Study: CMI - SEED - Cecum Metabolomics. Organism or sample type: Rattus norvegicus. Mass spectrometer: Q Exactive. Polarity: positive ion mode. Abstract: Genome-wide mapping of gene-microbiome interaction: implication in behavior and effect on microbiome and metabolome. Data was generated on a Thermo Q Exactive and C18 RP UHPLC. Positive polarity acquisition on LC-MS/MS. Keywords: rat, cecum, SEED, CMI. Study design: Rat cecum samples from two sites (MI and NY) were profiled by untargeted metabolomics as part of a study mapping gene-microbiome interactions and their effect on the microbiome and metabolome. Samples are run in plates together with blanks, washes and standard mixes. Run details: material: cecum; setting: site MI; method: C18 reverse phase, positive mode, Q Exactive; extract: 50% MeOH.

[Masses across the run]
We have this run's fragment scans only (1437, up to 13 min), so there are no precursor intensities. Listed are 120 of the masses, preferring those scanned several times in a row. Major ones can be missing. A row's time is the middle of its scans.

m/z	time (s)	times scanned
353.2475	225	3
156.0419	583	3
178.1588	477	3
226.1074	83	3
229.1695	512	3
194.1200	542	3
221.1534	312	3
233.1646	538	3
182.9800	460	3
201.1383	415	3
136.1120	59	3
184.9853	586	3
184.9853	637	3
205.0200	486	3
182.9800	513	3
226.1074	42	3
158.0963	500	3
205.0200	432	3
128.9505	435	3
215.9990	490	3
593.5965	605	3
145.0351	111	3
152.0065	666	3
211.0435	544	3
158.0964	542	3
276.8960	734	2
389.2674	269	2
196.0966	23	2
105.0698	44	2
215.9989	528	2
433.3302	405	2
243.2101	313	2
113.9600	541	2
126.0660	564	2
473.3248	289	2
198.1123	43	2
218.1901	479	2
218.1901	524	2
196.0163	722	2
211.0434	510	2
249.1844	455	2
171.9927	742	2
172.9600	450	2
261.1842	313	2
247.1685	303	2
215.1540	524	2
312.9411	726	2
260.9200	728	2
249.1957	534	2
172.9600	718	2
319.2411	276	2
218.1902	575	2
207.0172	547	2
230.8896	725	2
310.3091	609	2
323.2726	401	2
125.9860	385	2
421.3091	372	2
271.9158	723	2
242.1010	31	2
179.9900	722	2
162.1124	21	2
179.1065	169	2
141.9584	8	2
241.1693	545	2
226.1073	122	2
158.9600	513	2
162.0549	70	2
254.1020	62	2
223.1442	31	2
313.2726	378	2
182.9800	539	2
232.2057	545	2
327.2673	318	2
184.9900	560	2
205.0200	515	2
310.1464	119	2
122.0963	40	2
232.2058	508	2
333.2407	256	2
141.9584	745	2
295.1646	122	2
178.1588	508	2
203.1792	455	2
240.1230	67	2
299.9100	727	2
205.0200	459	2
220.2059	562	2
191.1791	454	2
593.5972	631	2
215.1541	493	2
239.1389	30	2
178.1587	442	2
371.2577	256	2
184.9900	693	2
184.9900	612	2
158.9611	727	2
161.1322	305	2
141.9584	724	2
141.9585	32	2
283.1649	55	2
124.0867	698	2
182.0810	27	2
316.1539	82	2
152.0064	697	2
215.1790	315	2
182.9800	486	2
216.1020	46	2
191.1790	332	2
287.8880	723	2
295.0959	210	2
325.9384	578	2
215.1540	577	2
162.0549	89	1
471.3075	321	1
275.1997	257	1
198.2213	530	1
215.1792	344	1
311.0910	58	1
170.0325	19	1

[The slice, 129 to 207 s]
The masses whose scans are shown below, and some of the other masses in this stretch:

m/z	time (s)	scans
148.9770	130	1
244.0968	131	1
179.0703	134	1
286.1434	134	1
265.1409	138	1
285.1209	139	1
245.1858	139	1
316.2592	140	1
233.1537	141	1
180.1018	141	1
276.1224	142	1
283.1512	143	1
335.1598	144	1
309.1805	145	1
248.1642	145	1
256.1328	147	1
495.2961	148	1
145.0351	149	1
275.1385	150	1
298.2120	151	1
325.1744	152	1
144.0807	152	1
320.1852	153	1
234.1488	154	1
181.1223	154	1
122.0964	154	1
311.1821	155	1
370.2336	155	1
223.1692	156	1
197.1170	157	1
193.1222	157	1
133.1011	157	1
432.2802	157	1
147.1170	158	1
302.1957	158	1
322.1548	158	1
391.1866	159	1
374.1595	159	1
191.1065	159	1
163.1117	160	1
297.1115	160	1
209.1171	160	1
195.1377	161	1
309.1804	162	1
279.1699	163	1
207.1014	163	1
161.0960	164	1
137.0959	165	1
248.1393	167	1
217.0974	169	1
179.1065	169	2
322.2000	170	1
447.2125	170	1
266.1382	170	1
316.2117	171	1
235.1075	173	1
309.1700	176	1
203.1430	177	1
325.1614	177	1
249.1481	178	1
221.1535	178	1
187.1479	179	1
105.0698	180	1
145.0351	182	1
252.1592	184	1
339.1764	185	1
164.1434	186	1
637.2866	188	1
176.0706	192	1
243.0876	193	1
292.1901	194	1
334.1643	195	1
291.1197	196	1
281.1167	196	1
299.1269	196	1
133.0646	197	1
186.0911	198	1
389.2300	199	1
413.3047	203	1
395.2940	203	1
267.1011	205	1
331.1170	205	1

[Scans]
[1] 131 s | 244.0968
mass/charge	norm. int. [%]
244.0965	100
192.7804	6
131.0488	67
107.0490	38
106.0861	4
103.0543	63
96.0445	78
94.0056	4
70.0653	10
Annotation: Ion formula C14H14NO3+; adduct and structure open.
Annotated peaks:
  m/z 70.0653 C4H8N+ (C10H6O3 lost)
  m/z 96.0445 C5H6NO+ (C9H8O2 lost)
  m/z 103.0543 C8H7+ (C6H7NO3 lost)
  m/z 107.0490 C7H7O+ (C7H7NO2 lost)
  m/z 131.0488 C9H7O+ (C5H7NO2 lost)
  m/z 244.0965 precursor

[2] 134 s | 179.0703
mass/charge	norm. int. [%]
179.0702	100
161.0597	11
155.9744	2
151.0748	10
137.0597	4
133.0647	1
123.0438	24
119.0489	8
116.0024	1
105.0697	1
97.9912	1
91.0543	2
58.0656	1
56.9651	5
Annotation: Ion C10H11O3+, likely [M+H]+ of C10H10O3; structure open.
Structure candidates for C10H10O3 [M+H]+, most likely first:
  5,6-dihydroxy-2-methyl-2,3-dihydroinden-1-one, CC1Cc2cc(O)c(O)cc2C1=O (0.18)
  3-(3,4-dihydroxyphenyl)-2-methylprop-2-enal, CC(C=O)=Cc1ccc(O)c(O)c1 (0.04)
  6,7-dihydroxy-3,4-dihydro-2H-naphthalen-1-one, O=C1CCCc2cc(O)c(O)cc21 (0.03)
  other (0.75)
Annotated peaks:
  m/z 91.0543 C7H7+ (C3H4O3 lost)
  m/z 105.0697 C8H9+ (C2H2O3 lost)
  m/z 119.0489 C8H7O+ (C2H4O2 lost)
  m/z 123.0438 C7H7O2+ (C3H4O lost)
  m/z 133.0647 C9H9O+ (CH2O2 lost)
  m/z 137.0597 C8H9O2+ (C2H2O lost)
  m/z 151.0748 C9H11O2+ (CO lost)
  m/z 161.0597 C10H9O2+ (H2O lost)
  m/z 179.0702 precursor

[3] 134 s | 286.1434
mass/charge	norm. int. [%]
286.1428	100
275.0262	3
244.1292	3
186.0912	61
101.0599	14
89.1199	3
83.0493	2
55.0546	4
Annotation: Ion formula C17H20NO3+; adduct and structure open.
Annotated peaks:
  m/z 55.0546 C4H7+
  m/z 101.0599 C5H9O2+ (C12H11NO lost)
  m/z 186.0912 C12H12NO+ (C5H8O2 lost)
  m/z 286.1428 precursor

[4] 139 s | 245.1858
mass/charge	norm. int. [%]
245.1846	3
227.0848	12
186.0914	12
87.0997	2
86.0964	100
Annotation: [M+H]+ of C12H24N2O3; a weak lead is Leucylleucine, CC(C)CC(N)C(=O)NC(CC(C)C)C(=O)O or something close to it. Likely class: Carboxylic acids and derivatives.
Annotated peaks:
  m/z 86.0964 C5H12N+ (C7H13NO3 lost)
  m/z 245.1846 precursor

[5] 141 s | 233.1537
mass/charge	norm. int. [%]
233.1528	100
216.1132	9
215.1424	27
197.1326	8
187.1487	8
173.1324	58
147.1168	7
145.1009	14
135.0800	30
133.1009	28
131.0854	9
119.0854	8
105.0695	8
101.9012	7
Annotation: Ion formula C15H21O2+; adduct and structure open.
Annotated peaks:
  m/z 105.0695 C8H9+ (C7H12O2 lost)
  m/z 119.0854 C9H11+ (C6H10O2 lost)
  m/z 131.0854 C10H11+ (C5H10O2 lost)
  m/z 133.1009 C10H13+ (C5H8O2 lost)
  m/z 135.0800 C9H11O+ (C6H10O lost)
  m/z 145.1009 C11H13+ (C4H8O2 lost)
  m/z 147.1168 C11H15+ (C4H6O2 lost)
  m/z 173.1324 C13H17+ (C2H4O2 lost)
  m/z 187.1487 C14H19+ (CH2O2 lost)
  m/z 197.1326 C15H17+ (2 H2O lost)
  m/z 215.1424 C15H19O+ (H2O lost)
  m/z 233.1528 precursor

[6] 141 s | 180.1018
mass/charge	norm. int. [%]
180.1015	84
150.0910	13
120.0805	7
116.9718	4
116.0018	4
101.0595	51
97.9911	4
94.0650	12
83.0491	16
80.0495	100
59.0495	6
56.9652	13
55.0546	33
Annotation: Ion formula C10H14NO2+; adduct and structure open.
Structure candidates for C10H14NO2 [M]+, most likely first:
  carboxybutylpyridinium, O=C(O)CCCC[n+]1ccccc1 (0.29)
  other (0.71)
Annotated peaks:
  m/z 55.0546 C4H7+ (C6H7NO2 lost)
  m/z 59.0495 C3H7O+ (C7H7NO lost)
  m/z 80.0495 C5H6N+ (C5H8O2 lost)
  m/z 83.0491 C5H7O+ (C5H7NO lost)
  m/z 94.0650 C6H8N+ (C4H6O2 lost)
  m/z 101.0595 C5H9O2+ (C5H5N lost)
  m/z 120.0805 C8H10N+ (C2H4O2 lost)
  m/z 150.0910 C9H12NO+ (CH2O lost)
  m/z 180.1015 precursor

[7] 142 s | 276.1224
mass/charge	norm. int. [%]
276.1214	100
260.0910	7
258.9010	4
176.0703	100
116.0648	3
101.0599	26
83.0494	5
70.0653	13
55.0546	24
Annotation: Ion formula C15H18NO4+; adduct and structure open.
Annotated peaks:
  m/z 55.0546 C4H7+
  m/z 70.0653 C4H8N+
  m/z 83.0494 C5H7O+ (C10H11NO3 lost)
  m/z 101.0599 C5H9O2+ (C10H9NO2 lost)
  m/z 176.0703 C10H10NO2+ (C5H8O2 lost)
  m/z 260.0910 C14H14NO4+ (CH4 lost)
  m/z 276.1214 precursor

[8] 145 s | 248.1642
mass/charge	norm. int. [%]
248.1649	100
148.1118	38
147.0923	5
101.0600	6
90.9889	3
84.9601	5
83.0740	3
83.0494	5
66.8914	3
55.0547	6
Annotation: Ion formula C15H22NO2+; adduct and structure open.
Annotated peaks:
  m/z 55.0547 C4H7+ (C11H15NO2 lost)
  m/z 83.0494 C5H7O+ (C10H15NO lost)
  m/z 101.0600 C5H9O2+ (C10H13N lost)
  m/z 148.1118 C10H14N+ (C5H8O2 lost)
  m/z 248.1649 precursor

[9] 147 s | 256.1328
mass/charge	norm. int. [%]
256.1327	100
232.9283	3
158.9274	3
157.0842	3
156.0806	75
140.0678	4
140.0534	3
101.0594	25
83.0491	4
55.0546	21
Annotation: Ion C16H18NO2+, likely [M]+ of C16H18NO2; structure open.
Structure candidates for C16H18NO2 [M]+, most likely first:
  O=C(O)CCCC[n+]1ccc(-c2ccccc2)cc1 (in silico) (0.18)
  O=C(O)CCCC[n+]1cccc(-c2ccccc2)c1 (in silico) (0.03)
  other (0.79)
Annotated peaks:
  m/z 55.0546 C4H7+
  m/z 83.0491 C5H7O+ (C11H11NO lost)
  m/z 101.0594 C5H9O2+ (C11H9N lost)
  m/z 156.0806 C11H10N+ (C5H8O2 lost)
  m/z 256.1327 precursor

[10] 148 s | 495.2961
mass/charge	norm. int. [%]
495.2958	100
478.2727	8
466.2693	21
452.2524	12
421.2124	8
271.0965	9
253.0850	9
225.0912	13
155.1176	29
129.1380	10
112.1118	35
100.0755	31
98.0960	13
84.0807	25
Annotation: Ion C28H39N4O4+, likely [M+H]+ of C28H38N4O4; structure open.
Structure candidates for C28H38N4O4 [M+H]+, most likely first:
  O=C1CC2NCCCNCCCCN(CCCN1)C(=O)CCc1ccc(O)c(c1)Oc1ccc2cc1 (in silico) (0.13)
  O=C1CC(c2ccc(O)cc2)NCCCNCCCCN(C(=O)C=Cc2ccc(O)cc2)CCCN1 (0.03)
  other (0.84)
Annotated peaks:
  m/z 84.0807 C5H10N+
  m/z 98.0960 C6H12N+
  m/z 100.0755 C5H10NO+
  m/z 112.1118 C7H14N+
  m/z 129.1380 C7H17N2+
  m/z 155.1176 C8H15N2O+
  m/z 225.0912 C15H13O2+
  m/z 253.0850 C16H13O3+
  m/z 421.2124 C25H29N2O4+ (C3H10N2 lost)
  m/z 452.2524 C26H34N3O4+ (C2H5N lost)
  m/z 466.2693 C27H36N3O4+ (CH3N lost)
  m/z 495.2958 precursor

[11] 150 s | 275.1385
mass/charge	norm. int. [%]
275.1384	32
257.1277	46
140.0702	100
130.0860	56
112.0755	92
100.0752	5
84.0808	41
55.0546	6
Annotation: Ion C15H19N2O3+, likely [M+H]+ of C15H18N2O3; structure open.
Structure candidates for C15H18N2O3 [M+H]+, most likely first:
  O=C(O)CCCCNCC(=O)c1c[nH]c2ccccc12 (in silico) (0.10)
  other (0.90)
Annotated peaks:
  m/z 55.0546 C4H7+
  m/z 84.0808 C5H10N+ (C10H9NO3 lost)
  m/z 100.0752 C5H10NO+ (C10H9NO2 lost)
  m/z 112.0755 C6H10NO+ (C9H9NO2 lost)
  m/z 130.0860 C6H12NO2+ (C9H7NO lost)
  m/z 140.0702 C7H10NO2+ (C8H9NO lost)
  m/z 257.1277 C15H17N2O2+ (H2O lost)
  m/z 275.1384 precursor

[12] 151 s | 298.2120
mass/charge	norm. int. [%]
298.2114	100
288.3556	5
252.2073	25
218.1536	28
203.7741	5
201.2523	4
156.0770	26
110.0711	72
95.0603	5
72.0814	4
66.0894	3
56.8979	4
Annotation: Ion C15H28N3O3+, likely [M+H]+ of C15H27N3O3; structure open. Likely class: Carboxylic acids and derivatives.
Annotated peaks:
  m/z 72.0814 C4H10N+
  m/z 95.0603 C5H7N2+
  m/z 110.0711 C5H8N3+ (C10H20O3 lost)
  m/z 156.0770 C6H10N3O2+ (C9H18O lost)
  m/z 218.1536 C14H20NO+
  m/z 252.2073 C14H26N3O+ (CH2O2 lost)
  m/z 298.2114 precursor

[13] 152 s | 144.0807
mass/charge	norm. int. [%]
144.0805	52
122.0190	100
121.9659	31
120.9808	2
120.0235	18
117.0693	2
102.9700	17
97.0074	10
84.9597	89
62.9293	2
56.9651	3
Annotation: Ion formula probably C10H10N+. This spectrum alone may not be enough to confirm it. Much of the strong signal is not assigned to this ion.

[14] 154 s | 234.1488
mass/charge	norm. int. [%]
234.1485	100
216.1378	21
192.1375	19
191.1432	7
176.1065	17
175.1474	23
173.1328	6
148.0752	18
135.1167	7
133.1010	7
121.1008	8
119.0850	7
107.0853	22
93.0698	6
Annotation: Ion formula probably C14H20NO2+.
Annotated peaks:
  m/z 93.0698 C7H9+ (C7H11NO2 lost)
  m/z 107.0853 C8H11+ (C6H9NO2 lost)
  m/z 119.0850 C9H11+ (C5H9NO2 lost)
  m/z 121.1008 C9H13+ (C5H7NO2 lost)
  m/z 133.1010 C10H13+ (C4H7NO2 lost)
  m/z 135.1167 C10H15+ (C4H5NO2 lost)
  m/z 148.0752 C9H10NO+ (C5H10O lost)
  m/z 173.1328 C13H17+ (CH3NO2 lost)
  m/z 175.1474 C13H19+ (CHNO2 lost)
  m/z 176.1065 C11H14NO+ (C3H6O lost)
  m/z 191.1432 C13H19O+ (HNCO lost)
  m/z 192.1375 C12H18NO+ (C2H2O lost)
  m/z 216.1378 C14H18NO+ (H2O lost)
  m/z 234.1485 precursor

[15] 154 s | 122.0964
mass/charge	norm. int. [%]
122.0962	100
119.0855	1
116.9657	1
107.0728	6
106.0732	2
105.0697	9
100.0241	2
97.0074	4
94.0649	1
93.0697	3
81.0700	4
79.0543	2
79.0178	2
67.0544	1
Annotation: Ion formula C8H12N+; adduct and structure open.
Annotated peaks:
  m/z 67.0544 C5H7+ (C3H5N lost)
  m/z 79.0543 C6H7+ (C2H5N lost)
  m/z 81.0700 C6H9+ (C2H3N lost)
  m/z 93.0697 C7H9+ (CH3N lost)
  m/z 94.0649 C6H8N+ (C2H4 lost)
  m/z 105.0697 C8H9+ (NH3 lost)
  m/z 107.0728 C7H9N+•
  m/z 122.0962 precursor

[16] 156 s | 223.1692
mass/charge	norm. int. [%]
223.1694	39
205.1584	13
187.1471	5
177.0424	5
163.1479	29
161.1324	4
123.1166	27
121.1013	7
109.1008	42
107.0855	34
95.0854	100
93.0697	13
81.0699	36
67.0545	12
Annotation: Ion formula C14H23O2+; adduct and structure open.
Annotated peaks:
  m/z 67.0545 C5H7+ (C9H16O2 lost)
  m/z 81.0699 C6H9+ (C8H14O2 lost)
  m/z 93.0697 C7H9+ (C7H14O2 lost)
  m/z 95.0854 C7H11+ (C7H12O2 lost)
  m/z 107.0855 C8H11+ (C6H12O2 lost)
  m/z 109.1008 C8H13+ (C6H10O2 lost)
  m/z 121.1013 C9H13+ (C5H10O2 lost)
  m/z 123.1166 C9H15+ (C5H8O2 lost)
  m/z 161.1324 C12H17+ (C2H6O2 lost)
  m/z 163.1479 C12H19+ (C2H4O2 lost)
  m/z 187.1471 C14H19+ (2 H2O lost)
  m/z 205.1584 C14H21O+ (H2O lost)
  m/z 223.1694 precursor

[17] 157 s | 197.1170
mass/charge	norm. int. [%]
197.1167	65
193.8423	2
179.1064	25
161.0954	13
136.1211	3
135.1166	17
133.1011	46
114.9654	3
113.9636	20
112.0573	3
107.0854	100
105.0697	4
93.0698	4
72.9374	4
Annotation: Formula C11H16O3, ion [M+H]+. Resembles Loliolide (CC1(C)CC(O)CC2(C)OC(=O)C=C12) but not peak for peak; possibly an isomer. Class: Organoheterocyclic compounds > Benzofurans.
Annotated peaks:
  m/z 93.0698 C7H9+ (C4H8O3 lost)
  m/z 105.0697 C8H9+ (C3H8O3 lost)
  m/z 107.0854 C8H11+ (C3H6O3 lost)
  m/z 133.1011 C10H13+ (CH2O2 + H2O lost)
  m/z 135.1166 C10H15+ (CH2O3 lost)
  m/z 161.0954 C11H13O+ (2 H2O lost)
  m/z 179.1064 C11H15O2+ (H2O lost)
  m/z 197.1167 precursor

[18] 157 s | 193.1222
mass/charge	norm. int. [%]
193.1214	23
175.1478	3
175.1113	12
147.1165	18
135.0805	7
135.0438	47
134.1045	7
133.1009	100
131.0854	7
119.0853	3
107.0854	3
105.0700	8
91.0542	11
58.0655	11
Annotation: Ion formula C12H17O2+; adduct and structure open.
Structure candidates for C12H16O2 [M+H]+, most likely first:
  CC(=O)OC1CC2CC1C1CC=CC21 (0.22)
  C=C(C)C1C=CC2(C)OC(=O)CC2C1 (0.06)
  other (0.72)
Annotated peaks:
  m/z 91.0542 C7H7+ (C5H10O2 lost)
  m/z 105.0700 C8H9+ (C4H8O2 lost)
  m/z 131.0854 C10H11+ (C2H6O2 lost)
  m/z 133.1009 C10H13+ (C2H4O2 lost)
  m/z 135.0438 C8H7O2+ (C4H10 lost)
  m/z 135.0805 C9H11O+ (C3H6O lost)
  m/z 147.1165 C11H15+ (CH2O2 lost)
  m/z 175.1113 C12H15O+ (H2O lost)
  m/z 193.1214 precursor

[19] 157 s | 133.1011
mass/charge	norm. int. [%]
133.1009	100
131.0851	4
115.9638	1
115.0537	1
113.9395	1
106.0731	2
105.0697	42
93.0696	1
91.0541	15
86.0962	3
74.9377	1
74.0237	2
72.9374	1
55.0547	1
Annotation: Ion formula C10H13+; adduct and structure open.
Annotated peaks:
  m/z 91.0541 C7H7+ (C3H6 lost)
  m/z 105.0697 C8H9+ (C2H4 lost)
  m/z 133.1009 precursor

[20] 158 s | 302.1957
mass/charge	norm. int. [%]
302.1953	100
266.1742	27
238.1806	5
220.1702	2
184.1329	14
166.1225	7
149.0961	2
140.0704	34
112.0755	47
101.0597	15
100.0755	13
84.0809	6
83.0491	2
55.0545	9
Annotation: Ion C15H28NO5+, likely [M+H]+ of C15H27NO5; structure open. Likely class: Fatty Acyls.
Annotated peaks:
  m/z 55.0545 C4H7+
  m/z 83.0491 C5H7O+
  m/z 84.0809 C5H10N+
  m/z 100.0755 C5H10NO+
  m/z 101.0597 C5H9O2+
  m/z 112.0755 C6H10NO+ (C9H18O4 lost)
  m/z 140.0704 C7H10NO2+ (C8H18O3 lost)
  m/z 149.0961 C10H13O+
  m/z 166.1225 C10H16NO+ (C5H12O4 lost)
  m/z 184.1329 C10H18NO2+ (C5H10O3 lost)
  m/z 220.1702 C14H22NO+
  m/z 238.1806 C14H24NO2+ (CH2O2 + H2O lost)
  m/z 266.1742 C15H24NO3+ (2 H2O lost)
  m/z 302.1953 precursor

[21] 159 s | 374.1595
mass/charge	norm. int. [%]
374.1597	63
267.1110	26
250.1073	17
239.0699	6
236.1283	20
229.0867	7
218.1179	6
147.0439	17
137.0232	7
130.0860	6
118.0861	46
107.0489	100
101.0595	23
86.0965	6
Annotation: Ion formula probably C20H24NO6+.
Structure candidates for C20H23NO6 [M+H]+, most likely first:
  O=C(O)CCCCNC(Cc1ccc(O)cc1)C(=O)c1ccc(O)cc1O (in silico) (0.12)
  other (0.88)
Annotated peaks:
  m/z 86.0965 C5H12N+
  m/z 101.0595 C5H9O2+
  m/z 107.0489 C7H7O+
  m/z 118.0861 C5H12NO2+
  m/z 130.0860 C6H12NO2+
  m/z 137.0232 C7H5O3+
  m/z 147.0439 C9H7O2+
  m/z 218.1179 C13H16NO2+ (C7H8O4 lost)
  m/z 236.1283 C13H18NO3+ (C7H6O3 lost)
  m/z 239.0699 C15H11O3+ (C5H13NO3 lost)
  m/z 250.1073 C13H16NO4+ (C7H8O2 lost)
  m/z 374.1597 precursor

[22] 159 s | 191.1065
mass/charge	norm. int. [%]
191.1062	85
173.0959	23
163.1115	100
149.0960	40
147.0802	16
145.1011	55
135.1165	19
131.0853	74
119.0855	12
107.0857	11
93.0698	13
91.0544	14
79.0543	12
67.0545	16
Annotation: Ion formula C12H15O2+; adduct and structure open.
Annotated peaks:
  m/z 67.0545 C5H7+ (C7H8O2 lost)
  m/z 79.0543 C6H7+ (C6H8O2 lost)
  m/z 91.0544 C7H7+ (C5H8O2 lost)
  m/z 93.0698 C7H9+ (C5H6O2 lost)
  m/z 107.0857 C8H11+ (C4H4O2 lost)
  m/z 119.0855 C9H11+ (C3H4O2 lost)
  m/z 131.0853 C10H11+ (C2H4O2 lost)
  m/z 135.1165 C10H15+ (C2O2 lost)
  m/z 145.1011 C11H13+ (CH2O2 lost)
  m/z 147.0802 C10H11O+ (C2H4O lost)
  m/z 149.0960 C10H13O+ (C2H2O lost)
  m/z 163.1115 C11H15O+ (CO lost)
  m/z 173.0959 C12H13O+ (H2O lost)
  m/z 191.1062 precursor

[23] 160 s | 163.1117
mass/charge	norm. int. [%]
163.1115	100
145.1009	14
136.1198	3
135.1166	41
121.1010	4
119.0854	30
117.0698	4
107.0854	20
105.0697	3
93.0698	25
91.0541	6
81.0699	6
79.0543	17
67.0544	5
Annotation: Ion formula C11H15O+; adduct and structure open.
Annotated peaks:
  m/z 67.0544 C5H7+ (C6H8O lost)
  m/z 79.0543 C6H7+ (C5H8O lost)
  m/z 81.0699 C6H9+ (C5H6O lost)
  m/z 91.0541 C7H7+ (C4H8O lost)
  m/z 93.0698 C7H9+ (C4H6O lost)
  m/z 105.0697 C8H9+ (C3H6O lost)
  m/z 107.0854 C8H11+ (C3H4O lost)
  m/z 117.0698 C9H9+ (C2H6O lost)
  m/z 119.0854 C9H11+ (C2H4O lost)
  m/z 121.1010 C9H13+ (C2H2O lost)
  m/z 135.1166 C10H15+ (CO lost)
  m/z 145.1009 C11H13+ (H2O lost)
  m/z 163.1115 precursor

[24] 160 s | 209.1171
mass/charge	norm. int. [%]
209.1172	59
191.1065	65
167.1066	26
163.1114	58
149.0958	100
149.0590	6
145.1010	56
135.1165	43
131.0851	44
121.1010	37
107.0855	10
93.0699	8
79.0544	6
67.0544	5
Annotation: [M+H-H2O]+ of C12H18O4; a weak lead is 12-hydroxyjasmonic acid, O=C(O)CC1CCC(=O)C1CC=CCCO or something close to it.
Structure candidates for C12H18O4 [M+H-H2O]+, most likely first:
  12-hydroxyjasmonic acid, O=C(O)CC1CCC(=O)C1CC=CCCO (0.22)
  4'-hydroxyjasmonic acid, CC(O)C=CCC1C(=O)CCC1CC(=O)O (0.06)
  other (0.72)
Annotated peaks:
  m/z 67.0544 C5H7+ (C7H10O3 lost)
  m/z 79.0544 C6H7+ (C6H10O3 lost)
  m/z 93.0699 C7H9+ (C5H8O3 lost)
  m/z 107.0855 C8H11+ (C4H6O3 lost)
  m/z 121.1010 C9H13+ (C3H4O3 lost)
  m/z 131.0851 C10H11+ (C2H6O3 lost)
  m/z 135.1165 C10H15+ (C2H2O3 lost)
  m/z 145.1010 C11H13+ (CH2O2 + H2O lost)
  m/z 149.0590 C9H9O2+ (C3H8O lost)
  m/z 149.0958 C10H13O+ (C2H4O2 lost)
  m/z 163.1114 C11H15O+ (CH2O2 lost)
  m/z 167.1066 C10H15O2+ (C2H2O lost)
  m/z 191.1065 C12H15O2+ (H2O lost)
  m/z 209.1172 precursor

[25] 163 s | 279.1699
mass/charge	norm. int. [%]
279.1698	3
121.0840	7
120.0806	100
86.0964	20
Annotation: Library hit: H-Phe-Leu-OH; C15H22N2O3; [M+H]+; CC(C)CC(NC(=O)C(N)Cc1ccccc1)C(=O)O. Could also be Phenylalanylisoleucine (CCC(C)C(NC(=O)C(N)Cc1ccccc1)C(=O)O). (Organic acids and derivatives > Carboxylic acids and derivatives).
Annotated peaks:
  m/z 86.0964 C5H12N+ (C10H11NO3 lost)
  m/z 120.0806 C8H10N+ (C7H13NO3 lost)
  m/z 279.1698 precursor

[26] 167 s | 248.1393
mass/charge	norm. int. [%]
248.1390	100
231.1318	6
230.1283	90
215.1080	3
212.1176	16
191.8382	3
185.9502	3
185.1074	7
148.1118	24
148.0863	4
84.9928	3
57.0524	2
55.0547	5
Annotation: Ion C13H18N3O2+, likely [M+H]+ of C13H17N3O2; structure open.
Structure candidates for C13H17N3O2 [M+H]+, most likely first:
  OC12ONC(c3ccccn3)C1N1CCC2CC1 (0.06)
  5-[(3-cyano-4,6-dimethyl-2-pyridinyl)amino]pentanoic acid, Cc1cc(C)c(C#N)c(NCCCCC(=O)O)n1 (0.04)
  other (0.90)
Annotated peaks:
  m/z 55.0547 C4H7+ (C9H11N3O2 lost)
  m/z 148.0863 C8H10N3+ (C5H8O2 lost)
  m/z 148.1118 C10H14N+ (C3H4N2O2 lost)
  m/z 185.1074 C12H13N2+ (CH5NO2 lost)
  m/z 212.1176 C13H14N3+ (2 H2O lost)
  m/z 230.1283 C13H16N3O+ (H2O lost)
  m/z 248.1390 precursor

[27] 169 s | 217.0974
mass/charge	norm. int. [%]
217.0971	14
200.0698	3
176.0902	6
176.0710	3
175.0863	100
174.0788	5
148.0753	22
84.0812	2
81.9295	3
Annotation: The ion is best explained as C12H13N2O2+.
Annotated peaks:
  m/z 148.0753 C9H10NO+ (C3H3NO lost)
  m/z 175.0863 C10H11N2O+ (C2H2O lost)
  m/z 217.0971 precursor

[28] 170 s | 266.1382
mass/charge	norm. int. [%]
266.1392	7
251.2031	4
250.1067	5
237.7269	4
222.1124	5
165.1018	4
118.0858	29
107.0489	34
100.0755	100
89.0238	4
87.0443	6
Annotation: Ion formula C14H20NO4+; adduct and structure open.
Annotated peaks:
  m/z 87.0443 C4H7O2+ (C10H13NO2 lost)
  m/z 89.0238 C3H5O3+ (C11H15NO lost)
  m/z 100.0755 C5H10NO+ (C9H10O3 lost)
  m/z 107.0489 C7H7O+ (C7H13NO3 lost)
  m/z 118.0858 C5H12NO2+ (C9H8O2 lost)
  m/z 222.1124 C12H16NO3+ (C2H4O lost)
  m/z 250.1067 C13H16NO4+ (CH4 lost)
  m/z 266.1392 precursor

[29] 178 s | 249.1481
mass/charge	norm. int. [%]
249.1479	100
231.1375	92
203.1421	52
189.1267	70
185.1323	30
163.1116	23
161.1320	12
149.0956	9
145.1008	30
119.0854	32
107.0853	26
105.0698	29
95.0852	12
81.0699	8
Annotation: Ion formula C15H21O3+; adduct and structure open.
Annotated peaks:
  m/z 81.0699 C6H9+ (C9H12O3 lost)
  m/z 95.0852 C7H11+ (C8H10O3 lost)
  m/z 105.0698 C8H9+ (C7H12O3 lost)
  m/z 107.0853 C8H11+ (C7H10O3 lost)
  m/z 119.0854 C9H11+ (C6H10O3 lost)
  m/z 145.1008 C11H13+ (C4H8O3 lost)
  m/z 149.0956 C10H13O+ (C5H8O2 lost)
  m/z 161.1320 C12H17+ (C3H4O3 lost)
  m/z 163.1116 C11H15O+ (C4H6O2 lost)
  m/z 185.1323 C14H17+ (CH2O2 + H2O lost)
  m/z 189.1267 C13H17O+ (C2H4O2 lost)
  m/z 203.1421 C14H19O+ (CH2O2 lost)
  m/z 231.1375 C15H19O2+ (H2O lost)
  m/z 249.1479 precursor

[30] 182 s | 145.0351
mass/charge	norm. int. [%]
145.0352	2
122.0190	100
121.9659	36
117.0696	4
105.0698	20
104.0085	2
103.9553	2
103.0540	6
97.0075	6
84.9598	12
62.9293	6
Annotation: Formula: undetermined. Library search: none.

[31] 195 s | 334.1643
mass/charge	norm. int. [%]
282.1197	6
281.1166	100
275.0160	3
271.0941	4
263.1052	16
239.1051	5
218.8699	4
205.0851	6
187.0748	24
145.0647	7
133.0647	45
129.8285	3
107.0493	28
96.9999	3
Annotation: Ion C18H24NO5+, likely [M+NH4]+ of C18H20O5; structure open.
Annotated peaks:
  m/z 107.0493 C7H7O+
  m/z 133.0647 C9H9O+
  m/z 145.0647 C10H9O+ (C8H15NO4 lost)
  m/z 187.0748 C12H11O2+ (C6H13NO3 lost)
  m/z 205.0851 C12H13O3+ (C6H11NO2 lost)
  m/z 263.1052 C18H15O2+
  m/z 281.1166 C18H17O3+ (2 H2O + NH3 lost)

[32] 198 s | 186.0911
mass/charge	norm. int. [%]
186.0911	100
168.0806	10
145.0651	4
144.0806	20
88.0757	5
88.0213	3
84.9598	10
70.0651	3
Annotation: Ion C12H12NO+, likely [M+H]+ of C12H11NO; structure open.
Structure candidates for C12H11NO [M+H]+, most likely first:
  N-acetyl-2-naphthylamine, CC(=O)Nc1ccc2ccccc2c1 (0.06)
  N-naphthalen-1-ylacetamide, CC(=O)Nc1cccc2ccccc12 (0.05)
  other (0.89)
Annotated peaks:
  m/z 70.0651 C4H8N+ (C8H4O lost)
  m/z 144.0806 C10H10N+ (C2H2O lost)
  m/z 145.0651 C10H9O+ (C2H3N lost)
  m/z 168.0806 C12H10N+ (H2O lost)
  m/z 186.0911 precursor

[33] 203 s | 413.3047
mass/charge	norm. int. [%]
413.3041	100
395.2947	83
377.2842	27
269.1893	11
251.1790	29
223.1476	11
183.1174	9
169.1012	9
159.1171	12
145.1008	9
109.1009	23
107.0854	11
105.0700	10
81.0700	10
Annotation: Ion formula C27H41O3+; adduct and structure open. Likely class: Steroids and steroid derivatives.
Annotated peaks:
  m/z 81.0700 C6H9+
  m/z 105.0700 C8H9+
  m/z 107.0854 C8H11+
  m/z 109.1009 C8H13+
  m/z 145.1008 C11H13+
  m/z 159.1171 C12H15+
  m/z 169.1012 C13H13+
  m/z 183.1174 C14H15+
  m/z 223.1476 C17H19+ (C10H22O3 lost)
  m/z 251.1790 C19H23+ (C8H18O3 lost)
  m/z 269.1893 C19H25O+ (C8H16O2 lost)
  m/z 377.2842 C27H37O+ (2 H2O lost)
  m/z 395.2947 C27H39O2+ (H2O lost)
  m/z 413.3041 precursor

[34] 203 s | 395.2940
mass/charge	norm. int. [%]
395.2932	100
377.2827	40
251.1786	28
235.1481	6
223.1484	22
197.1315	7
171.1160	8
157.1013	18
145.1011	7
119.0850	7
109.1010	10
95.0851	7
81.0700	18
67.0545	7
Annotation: Ion formula C27H39O2+; adduct and structure open.
Annotated peaks:
  m/z 67.0545 C5H7+
  m/z 81.0700 C6H9+
  m/z 95.0851 C7H11+
  m/z 109.1010 C8H13+
  m/z 119.0850 C9H11+
  m/z 145.1011 C11H13+
  m/z 157.1013 C12H13+
  m/z 171.1160 C13H15+
  m/z 197.1315 C15H17+ (C12H22O2 lost)
  m/z 223.1484 C17H19+ (C10H20O2 lost)
  m/z 235.1481 C18H19+ (C9H20O2 lost)
  m/z 251.1786 C19H23+ (C8H16O2 lost)
  m/z 377.2827 C27H37O+ (H2O lost)
  m/z 395.2932 precursor

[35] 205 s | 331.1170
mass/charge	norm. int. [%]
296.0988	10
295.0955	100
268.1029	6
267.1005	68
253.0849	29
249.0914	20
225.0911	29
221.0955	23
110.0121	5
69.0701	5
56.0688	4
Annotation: Ion C18H19O6+, likely [M+H]+ of C18H18O6; structure open.
Structure candidates for C18H18O6 [M+H]+, most likely first:
  O=C(O)CCc1ccc(O)c(-c2cc(CCC(=O)O)ccc2O)c1 (0.26)
  O=C(O)CCc1ccc(Oc2cc(CCC(=O)O)ccc2O)cc1 (0.08)
  other (0.66)
Annotated peaks:
  m/z 69.0701 C5H9+
  m/z 221.0955 C16H13O+ (C2H6O5 lost)
  m/z 225.0911 C15H13O2+ (C3H6O4 lost)
  m/z 249.0914 C17H13O2+
  m/z 253.0849 C16H13O3+ (C2H6O3 lost)
  m/z 267.1005 C17H15O3+ (CH2O2 + H2O lost)
  m/z 295.0955 C18H15O4+ (2 H2O lost)

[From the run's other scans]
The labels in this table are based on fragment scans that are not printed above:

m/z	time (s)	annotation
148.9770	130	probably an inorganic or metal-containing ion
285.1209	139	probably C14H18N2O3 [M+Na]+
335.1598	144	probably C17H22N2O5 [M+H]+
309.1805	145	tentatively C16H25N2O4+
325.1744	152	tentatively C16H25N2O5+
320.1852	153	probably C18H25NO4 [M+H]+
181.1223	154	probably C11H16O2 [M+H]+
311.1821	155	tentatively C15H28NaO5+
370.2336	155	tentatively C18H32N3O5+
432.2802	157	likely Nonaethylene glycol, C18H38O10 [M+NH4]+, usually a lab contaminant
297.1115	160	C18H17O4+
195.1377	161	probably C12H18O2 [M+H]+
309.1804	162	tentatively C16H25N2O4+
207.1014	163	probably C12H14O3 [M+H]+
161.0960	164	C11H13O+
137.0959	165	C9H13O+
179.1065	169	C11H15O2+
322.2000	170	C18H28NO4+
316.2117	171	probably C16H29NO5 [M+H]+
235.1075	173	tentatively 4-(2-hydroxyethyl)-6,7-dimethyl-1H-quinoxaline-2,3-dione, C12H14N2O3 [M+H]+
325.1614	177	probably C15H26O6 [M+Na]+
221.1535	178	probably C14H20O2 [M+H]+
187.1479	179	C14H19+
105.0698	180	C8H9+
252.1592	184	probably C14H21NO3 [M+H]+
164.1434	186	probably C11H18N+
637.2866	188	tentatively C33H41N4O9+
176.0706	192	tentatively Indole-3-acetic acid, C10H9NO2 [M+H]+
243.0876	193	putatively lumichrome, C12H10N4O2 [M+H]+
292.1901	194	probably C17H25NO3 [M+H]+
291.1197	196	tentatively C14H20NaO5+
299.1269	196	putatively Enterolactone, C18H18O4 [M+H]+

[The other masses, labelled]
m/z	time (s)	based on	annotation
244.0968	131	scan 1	C14H14NO3+
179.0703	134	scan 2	probably C10H10O3 [M+H]+
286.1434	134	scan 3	C17H20NO3+
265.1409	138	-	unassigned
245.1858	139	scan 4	tentatively Leucylleucine or an isomer, C12H24N2O3 [M+H]+
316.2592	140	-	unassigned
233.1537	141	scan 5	C15H21O2+
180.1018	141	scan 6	C10H14NO2+
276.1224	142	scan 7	C15H18NO4+
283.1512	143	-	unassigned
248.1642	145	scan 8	C15H22NO2+
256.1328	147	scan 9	probably C16H18NO2 [M]+
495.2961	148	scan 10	probably C28H38N4O4 [M+H]+
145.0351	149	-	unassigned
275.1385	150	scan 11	probably C15H18N2O3 [M+H]+
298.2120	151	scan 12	probably C15H27N3O3 [M+H]+
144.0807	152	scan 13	tentatively C10H10N+ (the spectrum may be mixed)
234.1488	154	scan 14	tentatively C14H20NO2+
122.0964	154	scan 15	C8H12N+
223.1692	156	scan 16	C14H23O2+
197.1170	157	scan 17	tentatively Loliolide or an isomer, C11H16O3 [M+H]+
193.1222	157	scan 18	C12H17O2+
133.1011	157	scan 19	C10H13+
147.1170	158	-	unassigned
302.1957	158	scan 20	probably C15H27NO5 [M+H]+
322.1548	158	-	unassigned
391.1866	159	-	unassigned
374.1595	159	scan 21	tentatively C20H24NO6+
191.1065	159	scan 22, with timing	probably [M+H-2H2O]+ of the molecule that gives 209.1171 (tentatively 12-hydroxyjasmonic acid or an isomer)
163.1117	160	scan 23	C11H15O+
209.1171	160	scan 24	tentatively 12-hydroxyjasmonic acid or an isomer, C12H18O4 [M+H-H2O]+
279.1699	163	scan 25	putatively H-Phe-Leu-OH or an isomer, C15H22N2O3 [M+H]+
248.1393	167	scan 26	probably C13H17N3O2 [M+H]+
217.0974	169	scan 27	C12H13N2O2+
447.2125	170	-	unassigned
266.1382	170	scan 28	C14H20NO4+
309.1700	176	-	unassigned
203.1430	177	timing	probably [M+H-H2O]+ of the molecule that gives 221.1535 (C14H20O2)
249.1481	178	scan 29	C15H21O3+
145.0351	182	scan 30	unassigned
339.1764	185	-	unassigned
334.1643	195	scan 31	probably C18H20O5 [M+NH4]+
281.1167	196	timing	probably [M+H-H2O]+ of the molecule that gives 299.1269 (putatively Enterolactone)
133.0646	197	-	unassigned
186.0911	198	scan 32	probably C12H11NO [M+H]+
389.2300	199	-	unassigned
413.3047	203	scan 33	C27H41O3+
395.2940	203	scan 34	C27H39O2+
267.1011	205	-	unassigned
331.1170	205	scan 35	probably C18H18O6 [M+H]+

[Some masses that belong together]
- At 160 s, 2 masses probably come from one molecule, tentatively 12-hydroxyjasmonic acid or an isomer (C12H18O4): 209.1171 [M+H-H2O]+ and 191.1065 [M+H-2H2O]+.
- At 178 s, 2 masses probably come from one molecule, C14H20O2: 221.1535 [M+H]+ and 203.1430 [M+H-H2O]+.
- At 196 s, 2 masses probably come from one molecule, putatively Enterolactone (C18H18O4): 299.1269 [M+H]+ and 281.1167 [M+H-H2O]+.